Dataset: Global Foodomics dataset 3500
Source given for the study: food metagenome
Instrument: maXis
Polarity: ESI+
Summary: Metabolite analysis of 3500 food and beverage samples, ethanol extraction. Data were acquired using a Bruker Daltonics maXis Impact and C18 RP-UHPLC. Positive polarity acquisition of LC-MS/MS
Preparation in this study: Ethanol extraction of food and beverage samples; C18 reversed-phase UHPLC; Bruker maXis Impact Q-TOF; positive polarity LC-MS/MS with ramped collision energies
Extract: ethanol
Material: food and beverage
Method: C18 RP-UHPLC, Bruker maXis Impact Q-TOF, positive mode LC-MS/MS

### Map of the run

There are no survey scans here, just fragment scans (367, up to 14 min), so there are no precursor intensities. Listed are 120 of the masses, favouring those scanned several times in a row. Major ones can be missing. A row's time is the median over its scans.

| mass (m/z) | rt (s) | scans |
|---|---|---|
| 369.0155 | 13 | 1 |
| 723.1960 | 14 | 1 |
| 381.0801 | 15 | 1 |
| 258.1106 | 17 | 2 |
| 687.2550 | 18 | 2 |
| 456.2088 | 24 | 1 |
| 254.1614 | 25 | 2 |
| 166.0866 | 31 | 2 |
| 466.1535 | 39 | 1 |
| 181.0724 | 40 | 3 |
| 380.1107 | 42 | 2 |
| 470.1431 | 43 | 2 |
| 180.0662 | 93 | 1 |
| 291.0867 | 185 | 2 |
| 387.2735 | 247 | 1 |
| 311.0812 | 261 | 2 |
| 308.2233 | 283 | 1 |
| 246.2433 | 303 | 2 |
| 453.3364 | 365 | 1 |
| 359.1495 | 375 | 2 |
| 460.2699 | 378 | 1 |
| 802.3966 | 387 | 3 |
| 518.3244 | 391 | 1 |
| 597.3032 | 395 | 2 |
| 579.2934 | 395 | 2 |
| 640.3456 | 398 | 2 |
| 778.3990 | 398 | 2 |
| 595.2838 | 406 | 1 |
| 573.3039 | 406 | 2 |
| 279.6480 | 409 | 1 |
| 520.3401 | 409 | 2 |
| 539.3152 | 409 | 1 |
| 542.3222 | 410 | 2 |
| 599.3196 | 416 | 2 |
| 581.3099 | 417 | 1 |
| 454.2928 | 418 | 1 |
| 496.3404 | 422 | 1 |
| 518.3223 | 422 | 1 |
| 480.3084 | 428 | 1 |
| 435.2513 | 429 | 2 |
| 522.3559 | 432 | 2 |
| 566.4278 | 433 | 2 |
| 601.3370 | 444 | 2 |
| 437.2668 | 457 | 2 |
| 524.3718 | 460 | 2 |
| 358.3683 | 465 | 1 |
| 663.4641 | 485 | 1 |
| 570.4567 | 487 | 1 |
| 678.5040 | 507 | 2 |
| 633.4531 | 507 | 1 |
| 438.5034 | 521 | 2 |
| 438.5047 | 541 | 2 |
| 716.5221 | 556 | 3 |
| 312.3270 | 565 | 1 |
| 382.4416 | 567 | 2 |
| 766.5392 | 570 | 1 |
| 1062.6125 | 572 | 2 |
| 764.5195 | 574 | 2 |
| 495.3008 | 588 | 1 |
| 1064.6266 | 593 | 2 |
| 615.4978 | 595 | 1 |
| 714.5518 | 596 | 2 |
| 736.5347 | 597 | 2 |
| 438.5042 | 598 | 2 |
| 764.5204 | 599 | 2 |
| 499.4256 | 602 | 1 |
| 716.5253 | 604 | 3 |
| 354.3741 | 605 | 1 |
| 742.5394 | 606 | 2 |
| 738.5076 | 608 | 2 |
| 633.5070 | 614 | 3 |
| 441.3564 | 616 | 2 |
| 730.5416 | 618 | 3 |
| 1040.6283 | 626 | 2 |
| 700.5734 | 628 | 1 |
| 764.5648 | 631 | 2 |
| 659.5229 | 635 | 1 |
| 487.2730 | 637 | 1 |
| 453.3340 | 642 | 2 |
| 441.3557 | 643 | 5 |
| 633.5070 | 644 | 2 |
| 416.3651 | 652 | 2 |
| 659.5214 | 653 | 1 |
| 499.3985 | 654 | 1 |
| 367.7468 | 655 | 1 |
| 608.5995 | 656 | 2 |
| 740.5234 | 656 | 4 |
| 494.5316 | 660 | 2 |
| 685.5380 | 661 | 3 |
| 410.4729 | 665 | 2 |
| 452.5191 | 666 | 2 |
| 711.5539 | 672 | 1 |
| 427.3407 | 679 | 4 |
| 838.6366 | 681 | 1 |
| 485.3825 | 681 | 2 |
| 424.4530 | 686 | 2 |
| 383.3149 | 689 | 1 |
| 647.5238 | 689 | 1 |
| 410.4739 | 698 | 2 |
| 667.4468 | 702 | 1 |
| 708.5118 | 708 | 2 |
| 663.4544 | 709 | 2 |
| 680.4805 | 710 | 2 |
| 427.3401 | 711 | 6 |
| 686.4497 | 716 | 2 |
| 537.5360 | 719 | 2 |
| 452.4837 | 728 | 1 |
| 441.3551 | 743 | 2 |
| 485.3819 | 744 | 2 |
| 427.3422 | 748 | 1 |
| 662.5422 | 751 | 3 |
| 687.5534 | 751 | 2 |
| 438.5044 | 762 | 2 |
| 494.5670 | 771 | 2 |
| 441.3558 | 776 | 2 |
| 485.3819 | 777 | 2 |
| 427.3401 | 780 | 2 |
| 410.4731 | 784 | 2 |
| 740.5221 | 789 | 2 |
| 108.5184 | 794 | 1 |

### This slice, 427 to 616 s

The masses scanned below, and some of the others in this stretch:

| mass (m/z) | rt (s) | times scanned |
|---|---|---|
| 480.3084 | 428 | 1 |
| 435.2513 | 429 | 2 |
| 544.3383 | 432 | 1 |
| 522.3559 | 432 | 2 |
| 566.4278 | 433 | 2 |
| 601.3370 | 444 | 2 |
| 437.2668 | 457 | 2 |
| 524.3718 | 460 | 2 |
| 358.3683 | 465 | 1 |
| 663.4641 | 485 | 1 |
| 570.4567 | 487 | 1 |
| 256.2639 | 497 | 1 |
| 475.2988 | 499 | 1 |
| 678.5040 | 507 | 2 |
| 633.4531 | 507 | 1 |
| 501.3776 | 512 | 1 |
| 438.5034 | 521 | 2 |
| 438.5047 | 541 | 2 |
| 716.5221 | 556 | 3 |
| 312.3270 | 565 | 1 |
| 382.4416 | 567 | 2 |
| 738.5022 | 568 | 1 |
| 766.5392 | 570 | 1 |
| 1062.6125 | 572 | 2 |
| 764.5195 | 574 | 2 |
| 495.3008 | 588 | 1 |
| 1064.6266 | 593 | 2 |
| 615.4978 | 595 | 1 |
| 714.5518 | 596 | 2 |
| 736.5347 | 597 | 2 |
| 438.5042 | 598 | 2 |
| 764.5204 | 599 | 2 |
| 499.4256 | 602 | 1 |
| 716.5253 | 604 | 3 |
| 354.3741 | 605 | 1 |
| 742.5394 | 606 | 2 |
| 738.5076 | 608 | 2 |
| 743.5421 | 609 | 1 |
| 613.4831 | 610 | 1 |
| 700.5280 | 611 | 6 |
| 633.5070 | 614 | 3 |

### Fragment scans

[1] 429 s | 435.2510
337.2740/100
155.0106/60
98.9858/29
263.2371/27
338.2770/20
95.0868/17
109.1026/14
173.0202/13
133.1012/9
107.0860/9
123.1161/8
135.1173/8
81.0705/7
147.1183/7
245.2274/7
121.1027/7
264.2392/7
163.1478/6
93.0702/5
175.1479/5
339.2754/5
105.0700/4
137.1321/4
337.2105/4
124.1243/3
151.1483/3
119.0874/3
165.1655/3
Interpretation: Fragments: 337.2740 C21H37O3+, 263.2371 C18H31O+, 155.0106 C3H8O5P+, 95.0868 C7H11+. Tentatively the lipid LPA 18:2 (C21H39O7P, [M+H]+). (p = 0.58)

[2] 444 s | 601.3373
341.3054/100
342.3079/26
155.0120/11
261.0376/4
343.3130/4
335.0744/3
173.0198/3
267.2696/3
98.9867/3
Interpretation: Likely the lipid LPI 18:0 (C27H53O12P, [M+H]+). (p = 0.78)

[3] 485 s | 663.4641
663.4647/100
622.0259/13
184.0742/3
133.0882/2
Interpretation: Tentative composition C33H68NaO11+. Another ion of the same compound would help confirm this.

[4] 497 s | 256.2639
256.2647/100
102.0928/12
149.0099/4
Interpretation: The ion is C16H34NO+. This scan alone may not settle the call.

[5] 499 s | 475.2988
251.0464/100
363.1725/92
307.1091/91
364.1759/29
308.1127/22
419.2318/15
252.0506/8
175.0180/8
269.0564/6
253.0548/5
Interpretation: Tentative composition C28H44O4P+. This scan alone may not settle the call.

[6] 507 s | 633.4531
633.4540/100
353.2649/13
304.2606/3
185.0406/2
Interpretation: Tentative composition C32H66NaO10+. Another ion of the same compound would help confirm this.

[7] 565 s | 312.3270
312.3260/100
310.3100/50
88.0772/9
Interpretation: The ion is C20H42NO+. This scan alone may not settle the call.

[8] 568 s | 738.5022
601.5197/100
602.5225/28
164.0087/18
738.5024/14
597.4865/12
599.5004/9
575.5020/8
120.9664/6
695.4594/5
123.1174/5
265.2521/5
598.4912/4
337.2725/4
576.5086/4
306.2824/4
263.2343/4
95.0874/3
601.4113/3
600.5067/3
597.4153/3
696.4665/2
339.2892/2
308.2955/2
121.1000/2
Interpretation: Fragment formulas: 601.5197 C37H70NaO4+, 575.5020 C35H68NaO4+, 337.2725 C19H38NaO3+, 265.2521 C16H34NaO+, 164.0087 C2H8NNaO4P+, 123.1174 C9H15+. Likely formula C39H74NO8P ([M+Na]+, ion C39H74NNaO8P+). (p = 0.84) Class: Glycerophospholipids.

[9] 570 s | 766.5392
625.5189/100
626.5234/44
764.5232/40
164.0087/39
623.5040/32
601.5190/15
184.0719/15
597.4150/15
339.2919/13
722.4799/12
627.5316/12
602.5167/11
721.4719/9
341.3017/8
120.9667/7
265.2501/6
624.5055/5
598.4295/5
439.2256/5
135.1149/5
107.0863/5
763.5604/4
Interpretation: Assigned ions: 722.4799 C40H69NO8P+, 602.5167 C38H68NO4+, 601.5190 C39H69O4+, 339.2919 C21H39O3+. The ion is C43H77NO8P+.

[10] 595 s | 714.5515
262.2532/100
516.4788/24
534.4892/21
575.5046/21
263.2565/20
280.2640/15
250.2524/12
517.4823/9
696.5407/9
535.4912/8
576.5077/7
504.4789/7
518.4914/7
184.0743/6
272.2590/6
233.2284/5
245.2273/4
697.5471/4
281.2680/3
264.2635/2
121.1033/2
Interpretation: Assigned ions: 534.4892 C34H64NO3+, 516.4788 C34H62NO2+, 262.2532 C18H32N+. Tentatively the lipid HexCer 34:2;O3 (C40H75NO9, [M+H]+). (p = 0.52)

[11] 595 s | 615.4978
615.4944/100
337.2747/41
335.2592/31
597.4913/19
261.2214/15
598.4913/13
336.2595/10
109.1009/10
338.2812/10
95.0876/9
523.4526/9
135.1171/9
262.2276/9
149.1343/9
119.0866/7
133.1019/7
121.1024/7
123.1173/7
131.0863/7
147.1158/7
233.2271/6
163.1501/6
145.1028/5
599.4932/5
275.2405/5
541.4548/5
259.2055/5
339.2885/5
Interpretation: Low-mass fragments fit 135.1171 C10H15+, 133.1019 C10H13+, 121.1024 C9H13+, 119.0866 C9H11+, 109.1009 C8H13+.

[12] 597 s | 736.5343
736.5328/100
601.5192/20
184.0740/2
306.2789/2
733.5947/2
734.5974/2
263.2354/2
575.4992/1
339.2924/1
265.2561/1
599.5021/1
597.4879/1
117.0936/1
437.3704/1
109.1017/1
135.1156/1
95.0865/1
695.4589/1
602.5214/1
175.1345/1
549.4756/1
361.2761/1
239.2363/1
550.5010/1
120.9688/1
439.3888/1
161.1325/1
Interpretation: Comes out with scan 10, and together they fit one molecule, C40H75NO9, as [M+H]+ there and [M+Na]+ here. Tentatively the lipid HexCer 34:2;O3 (C40H75NO9, [M+Na]+). This scan alone may not settle the call. (p = 0.56)

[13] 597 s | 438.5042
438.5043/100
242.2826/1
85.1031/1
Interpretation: Tentative composition C30H64N+. This scan alone may not settle the call.

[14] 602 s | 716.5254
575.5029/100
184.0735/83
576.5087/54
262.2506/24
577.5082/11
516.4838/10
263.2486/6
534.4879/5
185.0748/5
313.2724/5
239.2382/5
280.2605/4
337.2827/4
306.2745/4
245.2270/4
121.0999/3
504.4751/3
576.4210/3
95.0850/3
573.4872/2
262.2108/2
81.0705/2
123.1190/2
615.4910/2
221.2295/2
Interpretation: The ion is C39H75NO8P+. This scan alone may not settle the call.

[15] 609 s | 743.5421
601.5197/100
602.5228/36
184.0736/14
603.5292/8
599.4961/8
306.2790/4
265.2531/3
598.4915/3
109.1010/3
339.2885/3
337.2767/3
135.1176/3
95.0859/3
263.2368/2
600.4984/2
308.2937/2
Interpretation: The ion is C41H77NO8P+. (p = 0.94) Class: Glycerophospholipids. What was isolated is the M+1 isotope of that ion.

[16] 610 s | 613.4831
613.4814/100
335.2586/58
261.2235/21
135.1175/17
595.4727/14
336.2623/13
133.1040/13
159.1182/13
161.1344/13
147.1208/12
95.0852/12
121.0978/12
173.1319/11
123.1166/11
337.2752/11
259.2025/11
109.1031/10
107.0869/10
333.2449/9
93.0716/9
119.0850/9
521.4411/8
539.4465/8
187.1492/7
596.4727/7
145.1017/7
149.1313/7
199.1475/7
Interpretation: Losses from the precursor: H2O to 595.4727. Low-mass fragments fit 159.1182 C12H15+, 135.1175 C10H15+, 123.1166 C9H15+, 121.0978 C4H13N2O2+, 95.0852 C7H11+.

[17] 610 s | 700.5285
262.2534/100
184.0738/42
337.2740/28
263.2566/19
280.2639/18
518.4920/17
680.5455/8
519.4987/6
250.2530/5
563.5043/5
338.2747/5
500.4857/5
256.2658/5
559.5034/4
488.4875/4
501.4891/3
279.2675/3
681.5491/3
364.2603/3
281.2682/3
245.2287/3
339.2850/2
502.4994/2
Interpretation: Fragment formulas: 337.2740 C21H37O3+, 262.2534 C18H32N+, 184.0738 C5H15NO4P+. The ion is C39H75NO7P+. (p = 0.92) Class: Glycerophospholipids.

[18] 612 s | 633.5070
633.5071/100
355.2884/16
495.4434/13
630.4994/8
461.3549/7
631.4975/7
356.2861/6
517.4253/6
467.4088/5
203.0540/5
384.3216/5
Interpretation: Assigned ions: 517.4253 C31H58NaO4+, 495.4434 C31H59O4+, 467.4088 C27H56NaO4+. Tentative composition C37H70NaO6+.

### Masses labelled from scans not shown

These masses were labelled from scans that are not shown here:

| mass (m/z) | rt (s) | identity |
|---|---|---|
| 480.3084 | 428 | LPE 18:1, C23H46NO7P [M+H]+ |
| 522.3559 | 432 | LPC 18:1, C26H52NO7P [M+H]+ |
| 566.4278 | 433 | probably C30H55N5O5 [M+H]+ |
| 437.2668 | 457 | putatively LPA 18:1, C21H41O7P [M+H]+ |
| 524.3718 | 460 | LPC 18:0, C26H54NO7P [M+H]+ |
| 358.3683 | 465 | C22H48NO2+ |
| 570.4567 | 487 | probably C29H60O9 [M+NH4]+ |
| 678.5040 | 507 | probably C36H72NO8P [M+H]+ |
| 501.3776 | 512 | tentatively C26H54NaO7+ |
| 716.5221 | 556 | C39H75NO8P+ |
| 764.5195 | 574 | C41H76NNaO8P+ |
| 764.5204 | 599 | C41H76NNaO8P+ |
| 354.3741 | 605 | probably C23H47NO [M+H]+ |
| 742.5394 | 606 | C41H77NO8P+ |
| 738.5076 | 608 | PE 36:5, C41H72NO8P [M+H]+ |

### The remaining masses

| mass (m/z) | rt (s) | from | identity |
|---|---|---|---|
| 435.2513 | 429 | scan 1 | tentatively LPA 18:2, C21H39O7P [M+H]+ |
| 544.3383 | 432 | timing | probably [M+Na]+ of the molecule that gives 522.3559 (LPC 18:1) |
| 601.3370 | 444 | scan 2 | likely LPI 18:0, C27H53O12P [M+H]+ |
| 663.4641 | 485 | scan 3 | tentatively C33H68NaO11+ |
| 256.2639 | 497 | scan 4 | probably C16H34NO+ |
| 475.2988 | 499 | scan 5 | tentatively C28H44O4P+ |
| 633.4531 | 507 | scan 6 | tentatively C32H66NaO10+ |
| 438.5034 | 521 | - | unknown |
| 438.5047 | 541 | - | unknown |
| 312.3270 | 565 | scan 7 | probably C20H42NO+ |
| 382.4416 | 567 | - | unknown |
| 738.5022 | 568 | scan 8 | probably C39H74NO8P [M+Na]+ |
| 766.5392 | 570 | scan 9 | probably C43H77NO8P+ |
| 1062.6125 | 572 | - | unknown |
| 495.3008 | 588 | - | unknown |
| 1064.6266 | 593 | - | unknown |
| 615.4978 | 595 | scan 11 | unknown |
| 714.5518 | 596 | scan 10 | tentatively HexCer 34:2;O3, C40H75NO9 [M+H]+ |
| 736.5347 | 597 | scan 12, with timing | probably [M+Na]+ of the molecule that gives 714.5518 (tentatively HexCer 34:2;O3) |
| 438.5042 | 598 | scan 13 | tentatively C30H64N+ |
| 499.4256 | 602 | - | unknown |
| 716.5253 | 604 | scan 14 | probably C39H75NO8P+ |
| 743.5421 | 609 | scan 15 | perhaps an isotope peak of C41H77NO8P+ |
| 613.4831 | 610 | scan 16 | unknown |
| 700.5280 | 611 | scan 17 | C39H75NO7P+ |
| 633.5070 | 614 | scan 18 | tentatively C37H70NaO6+ |

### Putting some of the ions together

- At 432 s, 2 masses probably come from one molecule, LPC 18:1 (C26H52NO7P): 522.3559 [M+H]+ and 544.3383 [M+Na]+.
- At 596 s, 2 masses probably come from one molecule, tentatively HexCer 34:2;O3 (C40H75NO9): 714.5518 [M+H]+ and 736.5347 [M+Na]+.